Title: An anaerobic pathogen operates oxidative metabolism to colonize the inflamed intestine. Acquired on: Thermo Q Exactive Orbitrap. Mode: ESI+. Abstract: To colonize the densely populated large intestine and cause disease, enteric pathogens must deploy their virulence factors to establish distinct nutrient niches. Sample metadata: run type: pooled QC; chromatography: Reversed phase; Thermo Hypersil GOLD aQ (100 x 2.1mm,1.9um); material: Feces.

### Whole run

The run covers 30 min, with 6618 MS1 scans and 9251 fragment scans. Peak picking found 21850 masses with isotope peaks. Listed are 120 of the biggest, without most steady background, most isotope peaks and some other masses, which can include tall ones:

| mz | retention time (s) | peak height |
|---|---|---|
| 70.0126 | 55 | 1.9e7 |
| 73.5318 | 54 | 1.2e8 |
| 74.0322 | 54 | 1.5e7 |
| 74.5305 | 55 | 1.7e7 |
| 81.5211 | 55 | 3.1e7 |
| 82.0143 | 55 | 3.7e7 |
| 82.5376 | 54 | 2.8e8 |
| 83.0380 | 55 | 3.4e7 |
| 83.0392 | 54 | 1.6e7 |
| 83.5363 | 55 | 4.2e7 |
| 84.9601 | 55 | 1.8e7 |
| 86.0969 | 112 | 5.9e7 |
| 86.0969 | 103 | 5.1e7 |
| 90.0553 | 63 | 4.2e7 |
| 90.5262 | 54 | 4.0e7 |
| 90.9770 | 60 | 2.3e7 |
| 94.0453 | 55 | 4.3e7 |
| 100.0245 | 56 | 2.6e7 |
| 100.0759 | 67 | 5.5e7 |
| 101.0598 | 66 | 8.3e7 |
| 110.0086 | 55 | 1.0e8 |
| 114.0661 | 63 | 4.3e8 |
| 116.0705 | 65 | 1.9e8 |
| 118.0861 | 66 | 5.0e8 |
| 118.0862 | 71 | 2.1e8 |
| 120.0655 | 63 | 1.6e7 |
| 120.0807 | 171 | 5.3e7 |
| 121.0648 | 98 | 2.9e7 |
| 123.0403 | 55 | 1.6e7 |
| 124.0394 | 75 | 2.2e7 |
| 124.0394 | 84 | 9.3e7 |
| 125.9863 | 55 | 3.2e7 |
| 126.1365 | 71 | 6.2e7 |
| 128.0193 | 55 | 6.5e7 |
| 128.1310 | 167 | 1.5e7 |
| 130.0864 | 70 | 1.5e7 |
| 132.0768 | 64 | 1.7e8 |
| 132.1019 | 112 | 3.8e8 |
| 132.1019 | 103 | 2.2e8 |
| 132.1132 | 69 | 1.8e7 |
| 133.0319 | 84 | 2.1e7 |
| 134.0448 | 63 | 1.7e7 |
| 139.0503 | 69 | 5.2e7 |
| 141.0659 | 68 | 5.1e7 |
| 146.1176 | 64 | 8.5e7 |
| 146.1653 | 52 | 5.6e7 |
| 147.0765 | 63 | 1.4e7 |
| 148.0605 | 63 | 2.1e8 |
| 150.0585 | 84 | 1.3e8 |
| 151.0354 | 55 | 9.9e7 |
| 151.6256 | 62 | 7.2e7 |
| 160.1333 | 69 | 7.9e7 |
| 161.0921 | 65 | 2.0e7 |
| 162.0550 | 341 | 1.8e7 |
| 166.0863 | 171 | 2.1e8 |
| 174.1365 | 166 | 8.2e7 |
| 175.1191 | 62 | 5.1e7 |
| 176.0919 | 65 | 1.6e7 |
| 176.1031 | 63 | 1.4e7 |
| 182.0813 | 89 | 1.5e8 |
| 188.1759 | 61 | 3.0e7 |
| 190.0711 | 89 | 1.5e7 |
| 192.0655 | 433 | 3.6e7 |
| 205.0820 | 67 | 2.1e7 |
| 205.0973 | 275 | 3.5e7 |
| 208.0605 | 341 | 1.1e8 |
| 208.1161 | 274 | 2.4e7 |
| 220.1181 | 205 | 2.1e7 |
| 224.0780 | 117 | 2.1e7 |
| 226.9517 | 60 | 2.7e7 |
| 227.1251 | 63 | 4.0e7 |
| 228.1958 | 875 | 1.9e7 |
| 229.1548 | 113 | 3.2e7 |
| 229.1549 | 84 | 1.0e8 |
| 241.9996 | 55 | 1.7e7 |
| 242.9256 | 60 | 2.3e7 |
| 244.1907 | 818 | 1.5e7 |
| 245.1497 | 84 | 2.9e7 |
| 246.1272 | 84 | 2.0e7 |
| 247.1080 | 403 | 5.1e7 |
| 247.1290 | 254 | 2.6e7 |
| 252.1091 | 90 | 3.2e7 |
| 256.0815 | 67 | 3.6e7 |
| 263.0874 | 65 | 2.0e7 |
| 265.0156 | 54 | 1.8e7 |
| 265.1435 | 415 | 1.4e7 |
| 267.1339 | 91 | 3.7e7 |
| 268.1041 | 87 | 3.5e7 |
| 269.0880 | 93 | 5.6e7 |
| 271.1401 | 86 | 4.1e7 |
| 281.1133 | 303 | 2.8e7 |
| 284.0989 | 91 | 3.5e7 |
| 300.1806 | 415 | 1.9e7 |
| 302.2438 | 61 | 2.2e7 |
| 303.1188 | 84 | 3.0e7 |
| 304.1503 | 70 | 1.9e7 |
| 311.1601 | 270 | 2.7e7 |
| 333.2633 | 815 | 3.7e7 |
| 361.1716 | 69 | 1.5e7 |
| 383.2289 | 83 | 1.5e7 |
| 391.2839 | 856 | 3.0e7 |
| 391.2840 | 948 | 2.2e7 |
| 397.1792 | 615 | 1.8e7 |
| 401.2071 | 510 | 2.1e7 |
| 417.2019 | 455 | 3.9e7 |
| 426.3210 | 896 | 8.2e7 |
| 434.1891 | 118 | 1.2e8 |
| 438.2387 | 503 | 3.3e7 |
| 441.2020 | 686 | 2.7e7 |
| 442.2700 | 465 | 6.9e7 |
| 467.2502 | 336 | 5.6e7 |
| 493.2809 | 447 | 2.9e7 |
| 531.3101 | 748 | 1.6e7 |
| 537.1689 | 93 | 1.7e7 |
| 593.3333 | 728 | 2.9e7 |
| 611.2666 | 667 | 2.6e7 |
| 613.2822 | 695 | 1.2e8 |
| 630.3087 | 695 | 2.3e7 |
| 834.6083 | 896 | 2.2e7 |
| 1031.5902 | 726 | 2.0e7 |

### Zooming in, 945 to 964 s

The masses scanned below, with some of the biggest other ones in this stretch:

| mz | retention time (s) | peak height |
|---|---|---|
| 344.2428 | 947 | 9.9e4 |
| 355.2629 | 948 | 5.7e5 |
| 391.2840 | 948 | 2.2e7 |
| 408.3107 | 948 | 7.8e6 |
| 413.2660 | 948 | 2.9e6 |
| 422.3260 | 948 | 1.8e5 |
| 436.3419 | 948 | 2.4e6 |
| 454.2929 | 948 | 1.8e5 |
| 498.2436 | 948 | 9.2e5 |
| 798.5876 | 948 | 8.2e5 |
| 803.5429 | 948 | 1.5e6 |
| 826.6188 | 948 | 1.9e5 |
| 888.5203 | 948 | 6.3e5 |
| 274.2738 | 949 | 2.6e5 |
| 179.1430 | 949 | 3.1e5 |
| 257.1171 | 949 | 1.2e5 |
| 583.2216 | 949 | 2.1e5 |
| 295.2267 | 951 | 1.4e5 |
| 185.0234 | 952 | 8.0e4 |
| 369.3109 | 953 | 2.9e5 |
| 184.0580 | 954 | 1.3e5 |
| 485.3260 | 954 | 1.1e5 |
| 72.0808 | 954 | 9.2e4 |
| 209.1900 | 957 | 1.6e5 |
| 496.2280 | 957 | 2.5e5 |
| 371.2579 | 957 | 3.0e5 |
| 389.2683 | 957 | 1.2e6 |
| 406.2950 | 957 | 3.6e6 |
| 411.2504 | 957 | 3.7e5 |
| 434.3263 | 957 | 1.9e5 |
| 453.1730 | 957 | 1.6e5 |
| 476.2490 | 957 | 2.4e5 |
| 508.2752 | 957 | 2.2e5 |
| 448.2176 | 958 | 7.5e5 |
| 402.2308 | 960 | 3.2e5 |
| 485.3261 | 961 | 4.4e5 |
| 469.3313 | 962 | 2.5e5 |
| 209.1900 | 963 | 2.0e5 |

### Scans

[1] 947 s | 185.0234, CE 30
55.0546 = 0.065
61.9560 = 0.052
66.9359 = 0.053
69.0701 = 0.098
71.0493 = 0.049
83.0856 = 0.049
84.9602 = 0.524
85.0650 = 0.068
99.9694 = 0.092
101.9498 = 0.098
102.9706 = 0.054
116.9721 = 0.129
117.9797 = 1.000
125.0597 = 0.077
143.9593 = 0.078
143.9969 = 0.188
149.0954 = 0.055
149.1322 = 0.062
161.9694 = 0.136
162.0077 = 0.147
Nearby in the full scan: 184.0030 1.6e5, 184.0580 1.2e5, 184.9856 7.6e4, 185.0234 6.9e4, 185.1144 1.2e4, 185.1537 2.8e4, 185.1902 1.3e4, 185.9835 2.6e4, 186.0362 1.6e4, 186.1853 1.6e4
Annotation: Likely inorganic or metal-containing ion. The spectrum may be mixed.

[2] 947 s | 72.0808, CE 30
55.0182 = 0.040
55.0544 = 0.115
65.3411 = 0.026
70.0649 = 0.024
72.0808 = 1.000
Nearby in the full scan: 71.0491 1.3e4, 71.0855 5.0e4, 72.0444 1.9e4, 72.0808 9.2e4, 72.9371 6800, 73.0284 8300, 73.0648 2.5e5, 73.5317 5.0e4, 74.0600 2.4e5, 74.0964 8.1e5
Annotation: The ion is C4H10N+.
Peak assignments:
- 72.0808 precursor
- 55.0544 C4H7+

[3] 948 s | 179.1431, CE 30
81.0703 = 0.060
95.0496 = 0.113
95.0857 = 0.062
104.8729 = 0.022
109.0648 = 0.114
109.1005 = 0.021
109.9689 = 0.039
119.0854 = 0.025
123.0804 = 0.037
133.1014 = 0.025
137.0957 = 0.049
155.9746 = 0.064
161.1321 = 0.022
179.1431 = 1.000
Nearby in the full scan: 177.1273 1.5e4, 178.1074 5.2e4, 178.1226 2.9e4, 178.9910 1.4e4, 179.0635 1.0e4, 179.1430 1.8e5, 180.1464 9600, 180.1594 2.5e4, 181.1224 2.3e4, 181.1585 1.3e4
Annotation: Likely formula C12H18O ([M+H]+, ion C12H19O+).
Peak assignments:
- 179.1431 precursor
- 161.1321 C12H17+
- 137.0957 C9H13O+
- 133.1014 C10H13+
- 123.0804 C8H11O+
- 119.0854 C9H11+
- 109.1005 C8H13+
- 109.0648 C7H9O+
- 95.0857 C7H11+
- 95.0496 C6H7O+
- 81.0703 C6H9+

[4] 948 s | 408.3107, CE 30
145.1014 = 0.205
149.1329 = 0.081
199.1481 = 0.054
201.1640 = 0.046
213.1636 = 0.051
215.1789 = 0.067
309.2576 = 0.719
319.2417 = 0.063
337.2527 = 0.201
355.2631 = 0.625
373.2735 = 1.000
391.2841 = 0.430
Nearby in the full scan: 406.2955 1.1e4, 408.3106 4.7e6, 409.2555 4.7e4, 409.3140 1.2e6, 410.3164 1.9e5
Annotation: [M+NH4]+ of C24H38O4; a weak lead is 7alpha-hydroxy-3-oxo-5beta-cholan-24-oate, CC(CCC(=O)O)C1CCC2C3C(O)CC4CC(=O)CCC4(C)C3CCC12C or something close to it. Class: Steroids and steroid derivatives.
Peak assignments:
- 391.2841 C24H39O4+
- 373.2735 C24H37O3+
- 355.2631 C24H35O2+
- 337.2527 C24H33O+
- 319.2417 C24H31+
- 309.2576 C23H33+
- 215.1789 C16H23+
- 213.1636 C16H21+
- 201.1640 C15H21+
- 199.1481 C15H19+
- 149.1329 C11H17+
- 145.1014 C11H13+

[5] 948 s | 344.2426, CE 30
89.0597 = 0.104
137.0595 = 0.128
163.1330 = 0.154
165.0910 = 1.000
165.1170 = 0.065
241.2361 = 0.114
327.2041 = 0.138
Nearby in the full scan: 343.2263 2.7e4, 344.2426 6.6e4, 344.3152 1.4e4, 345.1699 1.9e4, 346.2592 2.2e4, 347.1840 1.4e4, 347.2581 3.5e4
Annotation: Likely formula C18H30O5 ([M+NH4]+, ion C18H34NO5+).
Peak assignments:
- 165.0910 C10H13O2+
- 163.1330 C8H19O3+
- 137.0595 C8H9O2+

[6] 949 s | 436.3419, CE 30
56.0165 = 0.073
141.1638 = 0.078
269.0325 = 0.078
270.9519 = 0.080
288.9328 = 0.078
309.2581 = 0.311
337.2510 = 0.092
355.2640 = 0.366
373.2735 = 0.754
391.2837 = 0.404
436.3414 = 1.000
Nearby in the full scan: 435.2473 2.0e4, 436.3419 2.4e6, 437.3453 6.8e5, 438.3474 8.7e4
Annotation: Best ion formula, uncertain: C26H46NO4+. The call may need more than this one scan.
Peak assignments:
- 436.3414 precursor
- 391.2837 C24H39O4+
- 373.2735 C24H37O3+
- 355.2640 C24H35O2+
- 309.2581 C23H33+
- 141.1638 C10H21+

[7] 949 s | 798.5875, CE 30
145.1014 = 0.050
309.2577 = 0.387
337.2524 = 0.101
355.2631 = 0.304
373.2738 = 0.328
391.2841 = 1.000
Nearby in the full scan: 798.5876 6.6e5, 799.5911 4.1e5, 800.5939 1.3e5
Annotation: Elutes with scan 4, and together they fit one molecule, C24H38O4, as [M+NH4]+ there and [2M+NH4]+ here. [2M+NH4]+ of C24H38O4; a weak lead is 7alpha-hydroxy-3-oxo-5beta-cholan-24-oate, CC(CCC(=O)O)C1CCC2C3C(O)CC4CC(=O)CCC4(C)C3CCC12C or something close to it. Class: Steroids and steroid derivatives. Another ion of the same compound would help confirm this.
Peak assignments:
- 391.2841 C24H39O4+
- 373.2738 C24H37O3+
- 355.2631 C24H35O2+
- 337.2524 C24H33O+
- 309.2577 C23H33+
- 145.1014 C11H13+

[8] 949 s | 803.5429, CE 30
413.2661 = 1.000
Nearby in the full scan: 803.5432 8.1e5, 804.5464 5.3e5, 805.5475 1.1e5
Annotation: Appears at about the same time as scan 4, and together they fit one molecule, C24H38O4, as [M+NH4]+ there and [2M+Na]+ here. That would make the ion C48H76NaO8+.
Peak assignments:
- 413.2661 C24H38NaO4+

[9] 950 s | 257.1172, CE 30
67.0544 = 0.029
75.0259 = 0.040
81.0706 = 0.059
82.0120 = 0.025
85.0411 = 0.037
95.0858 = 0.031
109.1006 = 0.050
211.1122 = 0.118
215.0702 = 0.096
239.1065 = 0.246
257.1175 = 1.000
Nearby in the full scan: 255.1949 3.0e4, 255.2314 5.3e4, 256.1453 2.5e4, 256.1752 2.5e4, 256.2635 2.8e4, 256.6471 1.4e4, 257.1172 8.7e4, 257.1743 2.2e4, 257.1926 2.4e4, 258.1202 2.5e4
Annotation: Likely formula C16H16O3 ([M+H]+, ion C16H17O3+).
Peak assignments:
- 257.1175 precursor
- 239.1065 C16H15O2+
- 215.0702 C13H11O3+
- 211.1122 C15H15O+
- 109.1006 C8H13+
- 95.0858 C7H11+
- 81.0706 C6H9+
- 67.0544 C5H7+

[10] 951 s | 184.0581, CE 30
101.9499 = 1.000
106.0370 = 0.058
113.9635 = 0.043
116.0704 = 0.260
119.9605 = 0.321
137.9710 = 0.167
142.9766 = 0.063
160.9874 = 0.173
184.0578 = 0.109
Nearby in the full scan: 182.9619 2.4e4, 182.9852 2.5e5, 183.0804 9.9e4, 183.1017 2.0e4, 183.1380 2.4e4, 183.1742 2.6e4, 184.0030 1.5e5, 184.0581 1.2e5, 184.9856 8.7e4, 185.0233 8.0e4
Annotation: Likely inorganic or metal-containing ion. The spectrum may be mixed.

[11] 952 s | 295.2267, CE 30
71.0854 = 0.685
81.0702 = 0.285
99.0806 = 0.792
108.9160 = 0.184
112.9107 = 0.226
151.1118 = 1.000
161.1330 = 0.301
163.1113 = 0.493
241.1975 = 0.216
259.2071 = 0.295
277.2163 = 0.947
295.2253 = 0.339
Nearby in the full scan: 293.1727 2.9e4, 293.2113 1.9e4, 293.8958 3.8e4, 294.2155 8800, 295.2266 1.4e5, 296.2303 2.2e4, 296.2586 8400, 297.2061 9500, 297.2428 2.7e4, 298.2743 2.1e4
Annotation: The ion is C18H31O3+. Class: Fatty Acyls.
Peak assignments:
- 295.2253 precursor
- 277.2163 C18H29O2+
- 163.1113 C11H15O+
- 161.1330 C12H17+
- 151.1118 C10H15O+
- 99.0806 C6H11O+
- 81.0702 C6H9+
- 71.0854 C5H11+

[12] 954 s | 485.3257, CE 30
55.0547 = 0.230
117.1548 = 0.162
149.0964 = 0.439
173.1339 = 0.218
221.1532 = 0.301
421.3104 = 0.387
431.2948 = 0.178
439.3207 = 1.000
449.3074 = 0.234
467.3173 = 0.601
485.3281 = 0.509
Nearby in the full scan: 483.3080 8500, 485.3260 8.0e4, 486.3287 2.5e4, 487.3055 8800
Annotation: The ion is C30H45O5+.
Peak assignments:
- 485.3281 precursor
- 467.3173 C30H43O4+
- 439.3207 C29H43O3+
- 431.2948 C30H39O2+
- 421.3104 C29H41O2+
- 221.1532 C14H21O2+
- 149.0964 C10H13O+
- 55.0547 C4H7+
Chance of each structure for C30H44O5 [M+H]+:
- CC1CCC23CCC4(C)C5(C)CCC6C(C)(C)C(O)C(=O)CC6(C)C5CC(=O)C4(OC2=O)C3C1C (in silico) (6%)
- C=C(C)C1CCC2(C)C(C(=O)C=C3C4CC(C)(C(=O)O)CCC4(C)CCC32C)C1(C)CCC(=O)O (4%)
- something else (90%)

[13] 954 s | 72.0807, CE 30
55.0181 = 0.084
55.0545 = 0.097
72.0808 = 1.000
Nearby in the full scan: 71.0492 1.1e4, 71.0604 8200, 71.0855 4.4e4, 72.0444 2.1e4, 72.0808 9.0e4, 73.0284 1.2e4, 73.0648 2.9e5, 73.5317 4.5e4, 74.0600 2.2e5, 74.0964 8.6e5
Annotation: The ion is C4H10N+. This scan alone may not settle the call.
Peak assignments:
- 72.0808 precursor
- 55.0545 C4H7+

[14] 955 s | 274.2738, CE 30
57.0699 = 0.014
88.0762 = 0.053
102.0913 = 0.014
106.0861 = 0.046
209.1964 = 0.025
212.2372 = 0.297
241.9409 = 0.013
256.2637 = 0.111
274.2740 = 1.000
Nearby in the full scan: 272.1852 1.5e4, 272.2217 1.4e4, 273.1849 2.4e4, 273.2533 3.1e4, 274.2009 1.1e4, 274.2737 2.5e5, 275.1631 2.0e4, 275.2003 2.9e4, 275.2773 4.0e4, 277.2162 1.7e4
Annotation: [M+H]+ of C16H35NO2; a weak lead is Lauryldiethanolamine, CCCCCCCCCCCCN(CCO)CCO or something close to it. Class: Organonitrogen compounds.
Peak assignments:
- 274.2740 precursor
- 256.2637 C16H34NO+
- 212.2372 C14H30N+
- 106.0861 C4H12NO2+
- 102.0913 C5H12NO+
- 88.0762 C4H10NO+
- 57.0699 C4H9+

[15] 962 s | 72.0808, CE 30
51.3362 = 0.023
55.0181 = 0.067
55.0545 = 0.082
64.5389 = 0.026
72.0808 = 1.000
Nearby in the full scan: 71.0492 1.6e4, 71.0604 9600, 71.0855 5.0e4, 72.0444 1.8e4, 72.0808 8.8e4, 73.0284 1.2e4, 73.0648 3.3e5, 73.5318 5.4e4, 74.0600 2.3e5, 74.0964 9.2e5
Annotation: The ion is C4H10N+. This scan alone may not settle the call.

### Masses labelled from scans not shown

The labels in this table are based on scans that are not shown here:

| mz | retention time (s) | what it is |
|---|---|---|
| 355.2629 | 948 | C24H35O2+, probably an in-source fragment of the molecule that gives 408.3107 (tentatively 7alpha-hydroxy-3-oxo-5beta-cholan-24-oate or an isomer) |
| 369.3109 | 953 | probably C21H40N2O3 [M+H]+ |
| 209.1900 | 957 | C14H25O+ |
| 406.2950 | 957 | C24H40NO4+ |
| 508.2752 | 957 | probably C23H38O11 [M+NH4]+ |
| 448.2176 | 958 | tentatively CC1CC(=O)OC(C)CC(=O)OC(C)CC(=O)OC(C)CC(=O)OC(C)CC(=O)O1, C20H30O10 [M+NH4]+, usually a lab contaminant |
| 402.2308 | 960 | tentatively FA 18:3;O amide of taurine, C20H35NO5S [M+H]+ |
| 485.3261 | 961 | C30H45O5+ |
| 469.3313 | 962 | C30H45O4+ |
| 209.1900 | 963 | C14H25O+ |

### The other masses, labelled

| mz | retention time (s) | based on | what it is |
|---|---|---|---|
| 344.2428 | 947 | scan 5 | probably C18H30O5 [M+NH4]+ |
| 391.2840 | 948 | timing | probably [M+H]+ of the molecule that gives 408.3107 (tentatively 7alpha-hydroxy-3-oxo-5beta-cholan-24-oate or an isomer) |
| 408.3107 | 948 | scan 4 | tentatively 7alpha-hydroxy-3-oxo-5beta-cholan-24-oate or an isomer, C24H38O4 [M+NH4]+ |
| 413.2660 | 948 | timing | probably [M+Na]+ of the molecule that gives 408.3107 (tentatively 7alpha-hydroxy-3-oxo-5beta-cholan-24-oate or an isomer) |
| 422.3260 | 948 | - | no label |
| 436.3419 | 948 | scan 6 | tentatively C26H46NO4+ |
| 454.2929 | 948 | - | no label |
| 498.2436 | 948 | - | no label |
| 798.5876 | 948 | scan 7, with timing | probably [2M+NH4]+ of the molecule that gives 408.3107 (tentatively 7alpha-hydroxy-3-oxo-5beta-cholan-24-oate or an isomer) |
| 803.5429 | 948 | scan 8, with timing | probably [2M+Na]+ of the molecule that gives 408.3107 (tentatively 7alpha-hydroxy-3-oxo-5beta-cholan-24-oate or an isomer) |
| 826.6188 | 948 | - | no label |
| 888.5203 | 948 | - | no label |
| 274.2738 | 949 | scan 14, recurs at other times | tentatively Lauryldiethanolamine or an isomer, C16H35NO2 [M+H]+, usually a lab contaminant (perhaps background, or a peak's tail) |
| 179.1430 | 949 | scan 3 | probably C12H18O [M+H]+ |
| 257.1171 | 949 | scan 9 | probably C16H16O3 [M+H]+ |
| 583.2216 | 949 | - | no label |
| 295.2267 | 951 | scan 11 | C18H31O3+ |
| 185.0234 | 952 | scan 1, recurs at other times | probably an inorganic or metal-containing ion (perhaps background, or a peak's tail) |
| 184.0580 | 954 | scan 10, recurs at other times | probably an inorganic or metal-containing ion (perhaps background, or a peak's tail) |
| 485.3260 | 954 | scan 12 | C30H45O5+ |
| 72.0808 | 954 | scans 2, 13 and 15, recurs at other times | C4H10N+ (perhaps background, or a peak's tail) |
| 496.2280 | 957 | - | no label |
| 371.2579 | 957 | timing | probably [M+H-H2O]+ of the molecule that gives 406.2950 (C24H36O4) |
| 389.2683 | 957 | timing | probably [M+H]+ of the molecule that gives 406.2950 (C24H36O4) |
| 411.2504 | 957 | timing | probably [M+Na]+ of the molecule that gives 406.2950 (C24H36O4) |
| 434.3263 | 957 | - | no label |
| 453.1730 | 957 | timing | probably [M+Na]+ of the molecule that gives 448.2176 (C20H30O10), usually a lab contaminant |
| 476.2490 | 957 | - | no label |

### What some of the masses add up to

- At 948 s, 6 masses probably come from one molecule, tentatively 7alpha-hydroxy-3-oxo-5beta-cholan-24-oate or an isomer (C24H38O4): 408.3107 [M+NH4]+, 391.2840 [M+H]+, 413.2660 [M+Na]+, 803.5429 [2M+Na]+, 798.5876 [2M+NH4]+ and 355.2629 fragment.
- At 957 s, 4 masses probably come from one molecule, C24H36O4: 406.2950 [M+NH4]+, 389.2683 [M+H]+, 411.2504 [M+Na]+ and 371.2579 [M+H-H2O]+.
- At 958 s, 2 masses probably come from one molecule, tentatively CC1CC(=O)OC(C)CC(=O)OC(C)CC(=O)OC(C)CC(=O)OC(C)CC(=O)O1 (C20H30O10), usually a lab contaminant: 448.2176 [M+NH4]+ and 453.1730 [M+Na]+.